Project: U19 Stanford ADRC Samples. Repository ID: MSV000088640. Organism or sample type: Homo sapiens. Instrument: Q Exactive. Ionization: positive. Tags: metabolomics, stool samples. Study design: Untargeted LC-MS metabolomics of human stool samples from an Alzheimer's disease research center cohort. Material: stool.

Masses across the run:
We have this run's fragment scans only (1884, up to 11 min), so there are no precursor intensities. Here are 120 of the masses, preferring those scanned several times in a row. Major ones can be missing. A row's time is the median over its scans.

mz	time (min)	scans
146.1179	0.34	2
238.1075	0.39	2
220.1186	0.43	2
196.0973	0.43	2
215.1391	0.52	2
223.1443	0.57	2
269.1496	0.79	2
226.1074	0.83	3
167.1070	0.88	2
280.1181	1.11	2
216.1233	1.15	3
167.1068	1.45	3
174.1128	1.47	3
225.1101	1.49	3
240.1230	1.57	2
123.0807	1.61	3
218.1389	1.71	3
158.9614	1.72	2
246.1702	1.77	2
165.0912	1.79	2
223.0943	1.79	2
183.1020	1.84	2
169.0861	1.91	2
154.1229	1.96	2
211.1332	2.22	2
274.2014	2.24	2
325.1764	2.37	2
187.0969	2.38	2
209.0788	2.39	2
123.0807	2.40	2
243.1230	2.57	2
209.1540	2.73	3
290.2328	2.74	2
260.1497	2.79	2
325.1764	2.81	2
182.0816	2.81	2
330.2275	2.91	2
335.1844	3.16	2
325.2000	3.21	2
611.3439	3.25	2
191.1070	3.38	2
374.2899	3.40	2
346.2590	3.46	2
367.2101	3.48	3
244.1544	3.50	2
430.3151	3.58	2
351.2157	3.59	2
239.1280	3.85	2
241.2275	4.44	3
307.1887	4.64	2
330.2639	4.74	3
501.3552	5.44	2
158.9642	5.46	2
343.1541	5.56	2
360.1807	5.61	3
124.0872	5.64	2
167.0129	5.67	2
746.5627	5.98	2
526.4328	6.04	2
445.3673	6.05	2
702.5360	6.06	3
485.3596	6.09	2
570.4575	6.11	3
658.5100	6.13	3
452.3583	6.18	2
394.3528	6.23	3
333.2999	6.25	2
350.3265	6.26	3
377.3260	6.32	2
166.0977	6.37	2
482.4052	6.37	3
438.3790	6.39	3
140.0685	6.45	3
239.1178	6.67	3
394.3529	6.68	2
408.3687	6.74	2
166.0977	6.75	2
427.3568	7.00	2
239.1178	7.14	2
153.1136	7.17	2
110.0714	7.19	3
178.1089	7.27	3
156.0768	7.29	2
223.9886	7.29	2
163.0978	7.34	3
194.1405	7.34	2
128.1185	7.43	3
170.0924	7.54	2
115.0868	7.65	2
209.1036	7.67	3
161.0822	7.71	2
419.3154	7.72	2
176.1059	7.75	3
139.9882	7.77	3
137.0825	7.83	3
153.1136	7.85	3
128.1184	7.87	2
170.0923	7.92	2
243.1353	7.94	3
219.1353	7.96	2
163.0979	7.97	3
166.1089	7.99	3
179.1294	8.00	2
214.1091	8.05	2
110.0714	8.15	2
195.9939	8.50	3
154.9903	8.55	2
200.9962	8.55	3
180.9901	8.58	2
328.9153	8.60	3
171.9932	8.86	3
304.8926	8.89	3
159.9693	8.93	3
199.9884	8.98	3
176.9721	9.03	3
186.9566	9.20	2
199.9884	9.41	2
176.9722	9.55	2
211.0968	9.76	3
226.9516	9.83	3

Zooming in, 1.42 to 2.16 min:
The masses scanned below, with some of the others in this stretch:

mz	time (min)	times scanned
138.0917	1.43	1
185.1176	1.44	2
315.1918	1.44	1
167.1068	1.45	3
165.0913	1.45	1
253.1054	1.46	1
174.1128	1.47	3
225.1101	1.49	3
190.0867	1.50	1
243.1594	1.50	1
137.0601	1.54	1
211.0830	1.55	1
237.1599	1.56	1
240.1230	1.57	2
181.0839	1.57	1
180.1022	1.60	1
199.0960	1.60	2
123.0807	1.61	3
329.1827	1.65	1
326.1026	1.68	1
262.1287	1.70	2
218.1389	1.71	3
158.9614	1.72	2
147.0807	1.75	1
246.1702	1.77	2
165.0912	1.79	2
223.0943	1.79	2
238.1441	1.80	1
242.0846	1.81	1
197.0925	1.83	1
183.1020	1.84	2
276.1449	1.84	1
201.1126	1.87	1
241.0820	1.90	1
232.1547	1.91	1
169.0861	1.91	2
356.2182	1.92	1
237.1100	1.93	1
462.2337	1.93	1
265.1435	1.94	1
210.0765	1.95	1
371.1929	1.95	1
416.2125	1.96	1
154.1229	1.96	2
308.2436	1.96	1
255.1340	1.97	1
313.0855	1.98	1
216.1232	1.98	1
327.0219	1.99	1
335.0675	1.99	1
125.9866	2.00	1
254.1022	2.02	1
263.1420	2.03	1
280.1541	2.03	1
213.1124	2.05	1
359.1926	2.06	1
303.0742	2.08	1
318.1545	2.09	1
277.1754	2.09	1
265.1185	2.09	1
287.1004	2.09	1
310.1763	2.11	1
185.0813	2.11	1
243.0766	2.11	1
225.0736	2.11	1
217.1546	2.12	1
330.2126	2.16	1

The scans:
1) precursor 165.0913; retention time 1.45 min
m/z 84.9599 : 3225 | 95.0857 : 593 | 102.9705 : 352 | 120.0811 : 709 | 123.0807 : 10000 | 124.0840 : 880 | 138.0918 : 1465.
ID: Ion formula C10H13O2+; adduct and structure open.
Annotated peaks:
- 123.0807 C8H11O+ (loss of C2H2O)
- 95.0857 C7H11+ (loss of C3H2O2)

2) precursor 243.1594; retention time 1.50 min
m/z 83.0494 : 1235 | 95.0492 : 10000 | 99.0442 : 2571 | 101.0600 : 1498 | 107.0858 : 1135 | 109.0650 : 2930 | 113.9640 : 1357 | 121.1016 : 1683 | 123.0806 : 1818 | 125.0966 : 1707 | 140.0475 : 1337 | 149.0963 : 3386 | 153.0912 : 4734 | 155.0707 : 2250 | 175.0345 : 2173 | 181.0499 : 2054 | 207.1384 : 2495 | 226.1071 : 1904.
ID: C13H23O4+; most likely C13H22O4 as [M+H]+. No structure assigned.
Annotated peaks:
- 207.1384 C13H19O2+ (loss of 2 H2O)
- 155.0707 C8H11O3+ (loss of C5H12O)
- 153.0912 C9H13O2+ (loss of C4H10O2)
- 149.0963 C10H13O+
- 140.0475 C7H8O3+•
- 125.0966 C8H13O+
- 123.0806 C8H11O+
- 121.1016 C9H13+
- 109.0650 C7H9O+
- 107.0858 C8H11+
- 101.0600 C5H9O2+
- 99.0442 C5H7O2+
- 95.0492 C6H7O+
- 83.0494 C5H7O+

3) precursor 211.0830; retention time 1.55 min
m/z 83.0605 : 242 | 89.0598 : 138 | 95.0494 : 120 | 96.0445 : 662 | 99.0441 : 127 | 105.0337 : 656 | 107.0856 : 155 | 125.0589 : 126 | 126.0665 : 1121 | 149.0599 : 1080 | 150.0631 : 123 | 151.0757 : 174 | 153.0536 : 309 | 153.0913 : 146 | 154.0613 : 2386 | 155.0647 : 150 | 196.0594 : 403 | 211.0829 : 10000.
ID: C8H11N4O3+; most likely C8H10N4O3 as [M+H]+. No structure assigned. Class: Imidazopyrimidines.
Annotated peaks:
- 211.0829 C8H11N4O3+ precursor
- 196.0594 C7H8N4O3+•
- 154.0613 C6H8N3O2+ (loss of C2H3NO)
- 153.0536 C6H7N3O2+•
- 126.0665 C5H8N3O+ (loss of C3H3NO2)
- 99.0441 C5H7O2+
- 96.0445 C5H6NO+
- 95.0494 C6H7O+
- 89.0598 C4H9O2+
- 83.0605 C4H7N2+
Ranked candidates for C8H10N4O3 [M+H]+:
- 1,3,7-trimethyluric acid, Cn1c(=O)c2c(nc(O)n2C)n(C)c1=O (41%)
- 1,7,9-trimethyl-3H-purine-2,6,8-trione, Cn1c(=O)[nH]c2c(c1=O)n(C)c(=O)n2C (12%)
- 1,3,9-trimethyluric acid, Cn1c(=O)c2[nH]c(=O)n(C)c2n(C)c1=O (10%)
- other (37%)

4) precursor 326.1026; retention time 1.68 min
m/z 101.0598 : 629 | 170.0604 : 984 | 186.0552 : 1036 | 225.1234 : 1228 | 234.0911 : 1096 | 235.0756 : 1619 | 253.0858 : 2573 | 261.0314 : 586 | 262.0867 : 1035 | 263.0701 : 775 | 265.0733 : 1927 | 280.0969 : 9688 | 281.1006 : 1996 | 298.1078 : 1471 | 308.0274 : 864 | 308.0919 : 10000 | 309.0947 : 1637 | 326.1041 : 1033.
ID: C18H16NO5+; most likely C18H15NO5 as [M+H]+. No structure assigned.
Annotated peaks:
- 326.1041 C18H16NO5+ precursor
- 308.0919 C18H14NO4+ (loss of H2O)
- 298.1078 C17H16NO4+ (loss of CO)
- 280.0969 C17H14NO3+ (loss of CH2O2)
- 265.0733 C16H11NO3+•
- 263.0701 C17H11O3+ (loss of CH5NO2)
- 262.0867 C17H12NO2+ (loss of CH2O2 + H2O)
- 253.0858 C16H13O3+ (loss of C2H3NO2)
- 235.0756 C16H11O2+ (loss of C2H5NO3)
- 234.0911 C16H12NO+ (loss of C2H4O4)
- 186.0552 C11H8NO2+
- 170.0604 C11H8NO+
- 101.0598 C5H9O2+

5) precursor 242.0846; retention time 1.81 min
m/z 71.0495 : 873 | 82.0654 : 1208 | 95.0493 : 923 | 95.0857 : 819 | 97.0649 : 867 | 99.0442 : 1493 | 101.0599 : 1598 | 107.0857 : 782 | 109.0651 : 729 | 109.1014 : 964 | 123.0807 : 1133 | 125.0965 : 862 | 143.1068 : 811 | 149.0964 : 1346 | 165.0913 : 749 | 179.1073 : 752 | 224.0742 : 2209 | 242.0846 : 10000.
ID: Best ion formula, uncertain: C11H16NO3S+.
Annotated peaks:
- 242.0846 C11H16NO3S+ precursor
- 224.0742 C11H14NO2S+ (loss of H2O)
- 179.1073 C11H15O2+ (loss of HNOS)
- 165.0913 C10H13O2+ (loss of CH3NOS)
- 149.0964 C10H13O+ (loss of CH3NO2S)
- 143.1068 C8H15O2+ (loss of C3HNOS)
- 125.0965 C8H13O+
- 123.0807 C8H11O+
- 109.1014 C8H13+
- 109.0651 C7H9O+
- 107.0857 C8H11+
- 101.0599 C5H9O2+
- 99.0442 C5H7O2+
- 97.0649 C6H9O+
- 95.0857 C7H11+
- 95.0493 C6H7O+
- 82.0654 C5H8N+
- 71.0495 C4H7O+

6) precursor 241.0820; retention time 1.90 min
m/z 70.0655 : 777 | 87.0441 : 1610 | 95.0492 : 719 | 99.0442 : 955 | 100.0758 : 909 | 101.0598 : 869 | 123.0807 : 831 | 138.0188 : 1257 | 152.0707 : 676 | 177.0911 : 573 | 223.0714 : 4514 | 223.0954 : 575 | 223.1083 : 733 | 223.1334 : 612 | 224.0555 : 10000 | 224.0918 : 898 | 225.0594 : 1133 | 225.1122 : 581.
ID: C10H13N2O5+; most likely C10H12N2O5 as [M+H]+. No structure assigned.
Annotated peaks:
- 224.0555 C10H10NO5+ (loss of NH3)
- 223.0714 C10H11N2O4+ (loss of H2O)
- 152.0707 C8H10NO2+ (loss of C2H3NO3)
- 138.0188 C6H4NO3+
- 123.0807 C8H11O+
- 101.0598 C5H9O2+
- 100.0758 C5H10NO+
- 99.0442 C5H7O2+
- 95.0492 C6H7O+
- 87.0441 C4H7O2+
- 70.0655 C4H8N+

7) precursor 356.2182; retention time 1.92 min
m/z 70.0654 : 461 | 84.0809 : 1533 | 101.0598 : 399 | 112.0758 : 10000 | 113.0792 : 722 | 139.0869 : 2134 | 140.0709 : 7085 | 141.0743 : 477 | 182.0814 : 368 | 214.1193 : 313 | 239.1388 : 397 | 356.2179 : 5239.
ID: C17H30N3O5+; most likely C17H29N3O5 as [M+H]+. No structure assigned.
Annotated peaks:
- 356.2179 C17H30N3O5+ precursor
- 140.0709 C7H10NO2+
- 139.0869 C7H11N2O+
- 112.0758 C6H10NO+
- 84.0809 C5H10N+
- 70.0654 C4H8N+

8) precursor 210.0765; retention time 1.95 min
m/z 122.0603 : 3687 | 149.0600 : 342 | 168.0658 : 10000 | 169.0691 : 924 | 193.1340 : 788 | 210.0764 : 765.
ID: Ion formula C10H12NO4+; adduct and structure open.
Annotated peaks:
- 210.0764 C10H12NO4+ precursor
- 168.0658 C8H10NO3+ (loss of C2H2O)
- 122.0603 C7H8NO+ (loss of C3H4O3)

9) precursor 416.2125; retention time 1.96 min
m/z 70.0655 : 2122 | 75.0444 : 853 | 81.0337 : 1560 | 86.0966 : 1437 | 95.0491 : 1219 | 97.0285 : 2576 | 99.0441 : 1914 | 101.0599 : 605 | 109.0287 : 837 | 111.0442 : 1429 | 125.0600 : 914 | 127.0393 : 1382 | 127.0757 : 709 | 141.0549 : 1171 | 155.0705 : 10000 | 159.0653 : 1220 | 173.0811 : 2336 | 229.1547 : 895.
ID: Ion formula C16H34NO11+; adduct and structure open.
Annotated peaks:
- 173.0811 C8H13O4+
- 159.0653 C7H11O4+
- 155.0705 C8H11O3+
- 141.0549 C7H9O3+
- 127.0757 C7H11O2+
- 127.0393 C6H7O3+
- 125.0600 C7H9O2+
- 111.0442 C6H7O2+
- 109.0287 C6H5O2+
- 101.0599 C5H9O2+
- 99.0441 C5H7O2+
- 97.0285 C5H5O2+
- 95.0491 C6H7O+
- 81.0337 C5H5O+
- 75.0444 C3H7O2+

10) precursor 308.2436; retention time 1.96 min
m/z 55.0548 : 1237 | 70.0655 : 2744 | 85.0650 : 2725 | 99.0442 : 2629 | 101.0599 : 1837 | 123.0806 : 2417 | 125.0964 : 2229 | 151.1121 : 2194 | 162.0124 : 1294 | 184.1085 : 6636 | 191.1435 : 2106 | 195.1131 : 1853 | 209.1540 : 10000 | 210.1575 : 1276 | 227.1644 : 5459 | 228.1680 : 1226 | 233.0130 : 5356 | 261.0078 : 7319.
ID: Small ions: 101.0599 C5H9O2+, 99.0442 C5H7O2+, 85.0650 C5H9O+, 70.0655 C4H8N+, 55.0548 C4H7+. Possible markers: 70.0655 (proline immonium). Formula: undetermined. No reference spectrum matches.

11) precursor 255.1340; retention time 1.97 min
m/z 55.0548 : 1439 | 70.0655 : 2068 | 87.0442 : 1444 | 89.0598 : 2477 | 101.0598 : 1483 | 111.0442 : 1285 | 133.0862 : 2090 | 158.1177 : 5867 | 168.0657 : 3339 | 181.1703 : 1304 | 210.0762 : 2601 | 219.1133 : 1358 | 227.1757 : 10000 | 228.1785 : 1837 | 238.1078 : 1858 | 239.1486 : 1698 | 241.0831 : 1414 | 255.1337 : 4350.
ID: C12H19N2O4+; most likely C12H18N2O4 as [M+H]+. No structure assigned.
Annotated peaks:
- 255.1337 C12H19N2O4+ precursor
- 238.1078 C12H16NO4+ (loss of NH3)
- 219.1133 C12H15N2O2+ (loss of 2 H2O)
- 210.0762 C10H12NO4+ (loss of C2H7N)
- 168.0657 C8H10NO3+ (loss of C4H9NO)
- 158.1177 C8H16NO2+ (loss of C4H3NO2)
- 133.0862 C6H13O3+
- 111.0442 C6H7O2+
- 101.0598 C5H9O2+
- 89.0598 C4H9O2+
- 87.0442 C4H7O2+
- 70.0655 C4H8N+
- 55.0548 C4H7+

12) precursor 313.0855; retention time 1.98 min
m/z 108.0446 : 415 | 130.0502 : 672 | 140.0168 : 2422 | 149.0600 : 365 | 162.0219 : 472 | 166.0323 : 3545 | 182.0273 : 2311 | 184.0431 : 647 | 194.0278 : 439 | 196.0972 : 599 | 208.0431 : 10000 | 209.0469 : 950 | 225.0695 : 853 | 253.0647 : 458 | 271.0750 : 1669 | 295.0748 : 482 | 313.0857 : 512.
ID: [M+H]+ of C13H16N2O5S, probably Acetaminophen mercapturate, CC(=O)Nc1ccc(O)c(SCC(NC(C)=O)C(=O)O)c1. Class: Carboxylic acids and derivatives.
Annotated peaks:
- 313.0857 C13H17N2O5S+ precursor
- 295.0748 C13H15N2O4S+ (loss of H2O)
- 271.0750 C11H15N2O4S+ (loss of C2H2O)
- 253.0647 C11H13N2O3S+ (loss of C2H4O2)
- 225.0695 C10H13N2O2S+ (loss of C3H4O3)
- 208.0431 C10H10NO2S+
- 196.0972 C10H14NO3+
- 194.0278 C9H8NO2S+
- 184.0431 C8H10NO2S+ (*Sc1cc(NC(C)=O)ccc1O)
- 182.0273 C8H8NO2S+ (*Sc1cc(NC(C)=O)ccc1O)
- 166.0323 C8H8NOS+
- 162.0219 C5H8NO3S+ (*SCC(NC(C)=O)C(=O)O)
- 140.0168 C6H6NOS+
- 130.0502 C5H8NO3+ (*CC(NC(C)=O)C(=O)O)
- 108.0446 C6H6NO+
Ranked candidates for C13H16N2O5S [M+H]+:
- Acetaminophen mercapturate, CC(=O)Nc1ccc(O)c(SCC(NC(C)=O)C(=O)O)c1 (74%)
- other (26%)

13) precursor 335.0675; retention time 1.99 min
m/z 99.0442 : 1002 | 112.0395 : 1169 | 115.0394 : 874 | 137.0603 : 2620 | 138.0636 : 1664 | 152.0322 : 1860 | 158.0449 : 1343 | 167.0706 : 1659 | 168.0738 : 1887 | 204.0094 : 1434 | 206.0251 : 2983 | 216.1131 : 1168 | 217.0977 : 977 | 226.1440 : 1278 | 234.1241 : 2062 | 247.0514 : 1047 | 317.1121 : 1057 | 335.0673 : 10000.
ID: Elutes with scan 12, and together they fit one molecule, C13H16N2O5S, as [M+H]+ there and [M+Na]+ here. [M+Na]+ of C13H16N2O5S, probably Acetaminophen mercapturate, CC(=O)Nc1ccc(O)c(SCC(NC(C)=O)C(=O)O)c1. Class: Carboxylic acids and derivatives.
Annotated peaks:
- 335.0673 C13H16N2NaO5S+ precursor
- 247.0514 C10H12N2NaO2S+ (loss of C3H4O3)
- 217.0977 C12H13N2O2+
- 206.0251 C8H9NNaO2S+
- 204.0094 C8H7NNaO2S+
- 167.0706 C9H11O3+
- 158.0449 C6H8NO4+
- 152.0322 C5H7NNaO3+
- 137.0603 C8H9O2+
- 115.0394 C5H7O3+
- 112.0395 C5H6NO2+
- 99.0442 C5H7O2+
Ranked candidates for C13H16N2O5S [M+Na]+:
- Acetaminophen mercapturate, CC(=O)Nc1ccc(O)c(SCC(NC(C)=O)C(=O)O)c1 (71%)
- other (29%)

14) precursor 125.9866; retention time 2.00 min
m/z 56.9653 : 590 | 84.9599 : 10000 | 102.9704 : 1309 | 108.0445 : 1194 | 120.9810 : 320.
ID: Likely calcium adduct ion: CaC3H4NO2+.

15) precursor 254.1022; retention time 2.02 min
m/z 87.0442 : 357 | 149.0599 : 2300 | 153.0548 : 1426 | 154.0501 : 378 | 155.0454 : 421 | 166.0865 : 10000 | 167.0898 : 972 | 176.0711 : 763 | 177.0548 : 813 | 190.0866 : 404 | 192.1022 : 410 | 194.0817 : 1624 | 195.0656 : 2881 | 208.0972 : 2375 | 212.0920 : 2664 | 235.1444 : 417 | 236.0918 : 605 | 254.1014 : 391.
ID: Tentatively N-Acetylvanilalanine, COc1cc(CC(NC(C)=O)C(=O)O)ccc1O or a related isomer (C12H15NO5, [M+H]+).
Annotated peaks:
- 254.1014 C12H16NO5+ precursor
- 236.0918 C12H14NO4+ (loss of H2O)
- 212.0920 C10H14NO4+ (loss of C2H2O)
- 208.0972 C11H14NO3+ (loss of CH2O2)
- 195.0656 C10H11O4+ (loss of C2H5NO)
- 194.0817 C10H12NO3+ (loss of C2H4O2)
- 192.1022 C11H14NO2+ (loss of CH2O3)
- 190.0866 C11H12NO2+ (loss of CH2O2 + H2O)
- 177.0548 C10H9O3+ (loss of C2H7NO2)
- 176.0711 C10H10NO2+ (loss of C2H6O3)
- 166.0865 C9H12NO2+ (loss of C3H4O3)
- 153.0548 C8H9O3+
- 149.0599 C9H9O2+
Ranked candidates for C12H15NO5 [M+H]+:
- N-Acetylvanilalanine, COc1cc(CC(NC(C)=O)C(=O)O)ccc1O (23%)
- other (77%)

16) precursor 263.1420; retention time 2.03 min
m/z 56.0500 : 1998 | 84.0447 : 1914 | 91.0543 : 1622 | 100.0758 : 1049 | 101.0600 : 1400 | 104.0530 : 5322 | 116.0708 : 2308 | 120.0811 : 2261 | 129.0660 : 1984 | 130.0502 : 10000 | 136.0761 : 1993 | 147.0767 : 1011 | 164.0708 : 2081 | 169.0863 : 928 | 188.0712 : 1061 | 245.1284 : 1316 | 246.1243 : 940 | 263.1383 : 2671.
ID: C14H19N2O3+; most likely C14H18N2O3 as [M+H]+. No structure assigned.
Annotated peaks:
- 263.1383 C14H19N2O3+ precursor
- 245.1284 C14H17N2O2+ (loss of H2O)
- 188.0712 C11H10NO2+ (loss of C3H9NO)
- 169.0863 C9H13O3+ (loss of C5H6N2)
- 164.0708 C9H10NO2+ (loss of C5H9NO)
- 147.0767 C5H11N2O3+
- 136.0761 C8H10NO+
- 130.0502 C5H8NO3+
- 129.0660 C5H9N2O2+
- 120.0811 C8H10N+
- 116.0708 C5H10NO2+
- 101.0600 C5H9O2+
- 100.0758 C5H10NO+
- 91.0543 C7H7+
- 84.0447 C4H6NO+
- 56.0500 C3H6N+

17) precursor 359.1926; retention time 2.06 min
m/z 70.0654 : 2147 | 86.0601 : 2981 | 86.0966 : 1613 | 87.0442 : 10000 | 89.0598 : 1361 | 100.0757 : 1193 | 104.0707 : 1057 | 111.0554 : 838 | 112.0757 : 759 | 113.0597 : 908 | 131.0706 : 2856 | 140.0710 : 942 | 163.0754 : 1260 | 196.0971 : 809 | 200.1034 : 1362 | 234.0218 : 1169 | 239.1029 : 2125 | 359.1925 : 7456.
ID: Best ion formula, uncertain: C15H27N4O6+. The call may need more than this one scan.
Annotated peaks:
- 359.1925 C15H27N4O6+ precursor
- 239.1029 C11H15N2O4+
- 200.1034 C8H14N3O3+
- 196.0971 C10H14NO3+
- 163.0754 C10H11O2+
- 140.0710 C7H10NO2+
- 131.0706 C6H11O3+
- 113.0597 C6H9O2+
- 112.0757 C6H10NO+
- 111.0554 C5H7N2O+
- 104.0707 C4H10NO2+
- 100.0757 C5H10NO+
- 89.0598 C4H9O2+
- 87.0442 C4H7O2+
- 86.0966 C5H12N+
- 86.0601 C4H8NO+
- 70.0654 C4H8N+

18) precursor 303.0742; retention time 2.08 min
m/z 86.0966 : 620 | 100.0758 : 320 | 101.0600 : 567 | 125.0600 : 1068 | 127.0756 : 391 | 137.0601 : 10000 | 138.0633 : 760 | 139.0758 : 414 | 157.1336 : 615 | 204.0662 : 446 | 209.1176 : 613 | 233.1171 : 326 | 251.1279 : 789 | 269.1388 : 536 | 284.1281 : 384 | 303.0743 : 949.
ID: [M+K]+ of C13H16N2O4, probably Phenylacetylglutamine, NC(=O)CCC(NC(=O)Cc1ccccc1)C(=O)O. Another ion of the same compound would help confirm this.
Annotated peaks:
- 303.0743 C13H16KN2O4+ precursor
- 204.0662 C11H10NO3+ (loss of C2H6KNO)
- 139.0758 C8H11O2+
- 137.0601 C8H9O2+
- 125.0600 C7H9O2+
- 101.0600 C5H9O2+
- 86.0966 C5H12N+

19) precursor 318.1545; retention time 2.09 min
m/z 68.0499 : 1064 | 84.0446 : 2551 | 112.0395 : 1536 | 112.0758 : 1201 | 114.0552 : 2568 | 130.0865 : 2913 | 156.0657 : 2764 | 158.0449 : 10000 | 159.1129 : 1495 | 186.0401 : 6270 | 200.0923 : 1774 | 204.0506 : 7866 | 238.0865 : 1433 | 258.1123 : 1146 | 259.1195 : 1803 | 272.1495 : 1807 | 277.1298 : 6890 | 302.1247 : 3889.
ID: Best ion formula, uncertain: C14H24NO7+.
Annotated peaks:
- 302.1247 C13H20NO7+ (loss of CH4)
- 272.1495 C13H22NO5+ (loss of CH2O2)
- 204.0506 C7H10NO6+
- 200.0923 C9H14NO4+
- 186.0401 C7H8NO5+
- 158.0449 C6H8NO4+
- 156.0657 C7H10NO3+
- 130.0865 C6H12NO2+
- 114.0552 C5H8NO2+
- 112.0758 C6H10NO+
- 112.0395 C5H6NO2+
- 84.0446 C4H6NO+
- 68.0499 C4H6N+

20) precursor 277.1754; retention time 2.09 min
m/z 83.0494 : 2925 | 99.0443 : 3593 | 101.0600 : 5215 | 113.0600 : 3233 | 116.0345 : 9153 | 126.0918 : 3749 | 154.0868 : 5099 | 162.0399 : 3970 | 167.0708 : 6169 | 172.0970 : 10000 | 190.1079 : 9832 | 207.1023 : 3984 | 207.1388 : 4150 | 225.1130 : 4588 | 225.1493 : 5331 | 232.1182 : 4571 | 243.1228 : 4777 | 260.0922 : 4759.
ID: Precursor loses C2H7N to 232.1182. Small ions: 172.0970 C8H14NO3+, 126.0918 C7H12NO+, 116.0345 C4H6NO3+, 113.0600 C6H9O2+, 101.0600 C5H9O2+, 99.0443 C5H7O2+, 83.0494 C5H7O+. Formula candidates: C12H25N2O5+, score 0.11. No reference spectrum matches.

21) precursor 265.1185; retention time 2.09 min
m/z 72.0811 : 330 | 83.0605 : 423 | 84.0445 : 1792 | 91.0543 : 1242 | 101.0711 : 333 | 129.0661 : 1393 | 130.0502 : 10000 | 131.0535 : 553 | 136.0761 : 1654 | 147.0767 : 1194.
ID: Comes out with scan 18, and the two masses fit one molecule, C13H16N2O4, as [M+K]+ there and [M+H]+ here. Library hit: Phenylacetylglutamine; C13H16N2O4; [M+H]+; NC(=O)CCC(NC(=O)Cc1ccccc1)C(=O)O.
Annotated peaks:
- 147.0767 C5H11N2O3+ (*NC(CCC(N)=O)C(=O)O)
- 136.0761 C8H10NO+ (*NC(=O)Cc1ccccc1)
- 130.0502 C5H8NO3+ (*C(CCC(N)=O)C(=O)O)
- 129.0661 C5H9N2O2+
- 101.0711 C4H9N2O+
- 91.0543 C7H7+ benzyl/tropylium
- 84.0445 C4H6NO+
- 83.0605 C4H7N2+

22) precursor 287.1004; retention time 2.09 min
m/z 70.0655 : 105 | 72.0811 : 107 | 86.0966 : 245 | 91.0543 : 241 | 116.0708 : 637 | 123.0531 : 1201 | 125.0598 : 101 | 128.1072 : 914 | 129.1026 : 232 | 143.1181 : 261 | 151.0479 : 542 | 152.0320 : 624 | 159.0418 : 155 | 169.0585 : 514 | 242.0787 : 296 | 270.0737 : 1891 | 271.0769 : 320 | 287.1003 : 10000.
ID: Comes out with scan 18, and together they fit one molecule, C13H16N2O4, as [M+K]+ there and [M+Na]+ here. [M+Na]+ of C13H16N2O4, probably Phenylacetylglutamine, NC(=O)CCC(NC(=O)Cc1ccccc1)C(=O)O.
Annotated peaks:
- 287.1003 C13H16N2NaO4+ precursor
- 270.0737 C13H13NNaO4+ (loss of NH3)
- 242.0787 C12H13NNaO3+ (loss of CH3NO)
- 169.0585 C5H10N2NaO3+
- 159.0418 C8H8NaO2+
- 152.0320 C5H7NNaO3+
- 151.0479 C5H8N2NaO2+
- 129.1026 C6H13N2O+
- 128.1072 C7H14NO+
- 125.0598 C7H9O2+
- 123.0531 C4H8N2NaO+
- 116.0708 C5H10NO2+
- 91.0543 C7H7+ benzyl/tropylium
- 86.0966 C5H12N+
- 72.0811 C4H10N+
- 70.0655 C4H8N+
Ranked candidates for C13H16N2O4 [M+Na]+:
- Phenylacetylglutamine, NC(=O)CCC(NC(=O)Cc1ccccc1)C(=O)O (86%)
- other (14%)

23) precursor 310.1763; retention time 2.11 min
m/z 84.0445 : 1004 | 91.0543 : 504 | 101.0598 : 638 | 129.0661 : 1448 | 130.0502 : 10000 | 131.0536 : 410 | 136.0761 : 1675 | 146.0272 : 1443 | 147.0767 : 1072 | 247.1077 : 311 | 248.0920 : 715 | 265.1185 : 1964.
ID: Best ion formula, uncertain: C15H24N3O4+.
Annotated peaks:
- 265.1185 C13H17N2O4+ (loss of C2H7N)
- 147.0767 C5H11N2O3+
- 136.0761 C8H10NO+
- 130.0502 C5H8NO3+
- 129.0661 C5H9N2O2+
- 101.0598 C5H9O2+
- 91.0543 C7H7+
- 84.0445 C4H6NO+

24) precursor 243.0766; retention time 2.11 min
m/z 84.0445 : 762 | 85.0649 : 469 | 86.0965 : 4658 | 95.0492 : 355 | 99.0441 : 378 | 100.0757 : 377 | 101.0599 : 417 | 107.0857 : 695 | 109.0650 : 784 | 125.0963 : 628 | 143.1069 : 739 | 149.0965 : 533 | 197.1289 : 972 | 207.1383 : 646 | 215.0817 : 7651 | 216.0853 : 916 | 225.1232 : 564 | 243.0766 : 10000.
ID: C13H11N2O3+; most likely C13H10N2O3 as [M+H]+. No structure assigned.
Annotated peaks:
- 243.0766 C13H11N2O3+ precursor
- 215.0817 C12H11N2O2+ (loss of CO)
- 99.0441 C5H7O2+
- 95.0492 C6H7O+
- 84.0445 C4H6NO+

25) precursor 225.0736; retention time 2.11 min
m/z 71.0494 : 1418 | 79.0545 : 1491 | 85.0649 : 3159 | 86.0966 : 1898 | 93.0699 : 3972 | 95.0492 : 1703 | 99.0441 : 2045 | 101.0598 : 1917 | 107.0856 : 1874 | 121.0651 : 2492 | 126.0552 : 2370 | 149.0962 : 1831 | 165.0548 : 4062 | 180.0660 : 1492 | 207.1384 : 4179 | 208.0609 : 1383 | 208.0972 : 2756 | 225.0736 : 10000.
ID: Small ions: 101.0598 C5H9O2+, 99.0441 C5H7O2+, 95.0492 C6H7O+, 93.0699 C7H9+, 85.0649 C5H9O+, 79.0545 C6H7+, 71.0494 C4H7O+. Formula: undetermined. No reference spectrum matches.

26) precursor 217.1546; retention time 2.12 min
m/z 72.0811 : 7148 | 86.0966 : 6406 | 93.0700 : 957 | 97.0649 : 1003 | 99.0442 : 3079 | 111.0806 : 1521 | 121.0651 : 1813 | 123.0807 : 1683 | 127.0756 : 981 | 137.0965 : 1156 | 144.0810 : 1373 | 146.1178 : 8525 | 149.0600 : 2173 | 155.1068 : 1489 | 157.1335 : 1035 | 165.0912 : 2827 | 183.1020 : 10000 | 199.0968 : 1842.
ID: C10H21N2O3+; most likely C10H20N2O3 as [M+H]+. No structure assigned. Class: Carboxylic acids and derivatives.
Annotated peaks:
- 157.1335 C8H17N2O+ (loss of C2H4O2)
- 155.1068 C9H15O2+ (loss of CH6N2O)
- 146.1178 C7H16NO2+ (loss of C3H5NO)
- 137.0965 C9H13O+
- 127.0756 C7H11O2+ (loss of C3H10N2O)
- 123.0807 C8H11O+
- 121.0651 C8H9O+
- 111.0806 C7H11O+
- 99.0442 C5H7O2+
- 97.0649 C6H9O+
- 93.0700 C7H9+
- 86.0966 C5H12N+
- 72.0811 C4H10N+

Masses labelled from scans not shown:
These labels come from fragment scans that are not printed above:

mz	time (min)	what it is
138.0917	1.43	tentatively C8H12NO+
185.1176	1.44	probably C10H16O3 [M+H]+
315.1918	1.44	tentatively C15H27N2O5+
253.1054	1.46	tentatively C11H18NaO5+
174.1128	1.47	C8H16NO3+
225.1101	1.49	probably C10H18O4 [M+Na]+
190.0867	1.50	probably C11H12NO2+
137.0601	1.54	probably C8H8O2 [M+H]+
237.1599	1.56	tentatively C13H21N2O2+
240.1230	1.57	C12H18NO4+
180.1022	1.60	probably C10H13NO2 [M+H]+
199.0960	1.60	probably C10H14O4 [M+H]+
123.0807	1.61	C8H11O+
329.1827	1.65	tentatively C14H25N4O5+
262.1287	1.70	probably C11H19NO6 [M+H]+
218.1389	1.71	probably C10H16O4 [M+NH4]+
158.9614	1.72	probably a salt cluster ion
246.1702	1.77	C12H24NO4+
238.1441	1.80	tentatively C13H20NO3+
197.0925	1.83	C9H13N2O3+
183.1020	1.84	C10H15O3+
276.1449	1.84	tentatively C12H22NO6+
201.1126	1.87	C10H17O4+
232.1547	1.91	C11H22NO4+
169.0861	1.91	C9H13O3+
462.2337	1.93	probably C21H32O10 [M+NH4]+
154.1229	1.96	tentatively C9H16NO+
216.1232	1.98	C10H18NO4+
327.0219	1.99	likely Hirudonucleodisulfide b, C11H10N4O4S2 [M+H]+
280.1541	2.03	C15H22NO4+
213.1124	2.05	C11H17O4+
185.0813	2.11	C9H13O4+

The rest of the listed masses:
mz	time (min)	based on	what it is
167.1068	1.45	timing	probably [M+H-H2O]+ of the molecule that gives 185.1176 (C10H16O3)
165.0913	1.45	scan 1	C10H13O2+
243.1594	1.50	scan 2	probably C13H22O4 [M+H]+
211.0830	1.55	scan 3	probably C8H10N4O3 [M+H]+
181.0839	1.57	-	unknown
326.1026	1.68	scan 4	probably C18H15NO5 [M+H]+
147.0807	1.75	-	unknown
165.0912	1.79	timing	probably [M+H-2H2O]+ of the molecule that gives 218.1389 (C10H16O4)
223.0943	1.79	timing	probably [M+Na]+ of the molecule that gives 218.1389 (C10H16O4)
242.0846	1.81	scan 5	tentatively C11H16NO3S+
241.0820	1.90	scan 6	probably C10H12N2O5 [M+H]+
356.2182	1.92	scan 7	probably C17H29N3O5 [M+H]+
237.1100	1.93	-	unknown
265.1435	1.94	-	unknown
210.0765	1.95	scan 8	C10H12NO4+
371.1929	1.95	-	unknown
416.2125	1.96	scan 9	C16H34NO11+
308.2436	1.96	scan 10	unknown
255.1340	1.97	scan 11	probably C12H18N2O4 [M+H]+
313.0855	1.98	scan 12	likely Acetaminophen mercapturate, C13H16N2O5S [M+H]+
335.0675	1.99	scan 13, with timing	probably [M+Na]+ of the molecule that gives 313.0855 (likely Acetaminophen mercapturate)
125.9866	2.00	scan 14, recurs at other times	probably a calcium adduct ion (perhaps background, or a peak's tail)
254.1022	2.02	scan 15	tentatively N-Acetylvanilalanine or an isomer, C12H15NO5 [M+H]+
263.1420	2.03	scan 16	probably C14H18N2O3 [M+H]+
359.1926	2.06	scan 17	tentatively C15H27N4O6+
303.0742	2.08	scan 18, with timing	probably [M+K]+ of the molecule that gives 265.1185 (putatively Phenylacetylglutamine)
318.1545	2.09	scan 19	tentatively C14H24NO7+
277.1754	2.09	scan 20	unknown
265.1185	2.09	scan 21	putatively Phenylacetylglutamine, C13H16N2O4 [M+H]+
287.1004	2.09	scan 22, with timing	probably [M+Na]+ of the molecule that gives 265.1185 (putatively Phenylacetylglutamine)
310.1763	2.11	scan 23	tentatively C15H24N3O4+
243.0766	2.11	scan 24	probably C13H10N2O3 [M+H]+
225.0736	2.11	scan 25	unknown
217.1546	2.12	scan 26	probably C10H20N2O3 [M+H]+
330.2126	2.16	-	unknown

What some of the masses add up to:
- At 1.44 min, 2 masses probably come from one molecule, C10H16O3: 185.1176 [M+H]+ and 167.1068 [M+H-H2O]+.
- At 1.71 min, 3 masses probably come from one molecule, C10H16O4: 218.1389 [M+NH4]+, 223.0943 [M+Na]+ and 165.0912 [M+H-2H2O]+.
- At 1.98 min, 2 masses probably come from one molecule, likely Acetaminophen mercapturate (C13H16N2O5S): 313.0855 [M+H]+ and 335.0675 [M+Na]+.
- At 2.09 min, 3 masses probably come from one molecule, putatively Phenylacetylglutamine (C13H16N2O4): 265.1185 [M+H]+, 287.1004 [M+Na]+ and 303.0742 [M+K]+.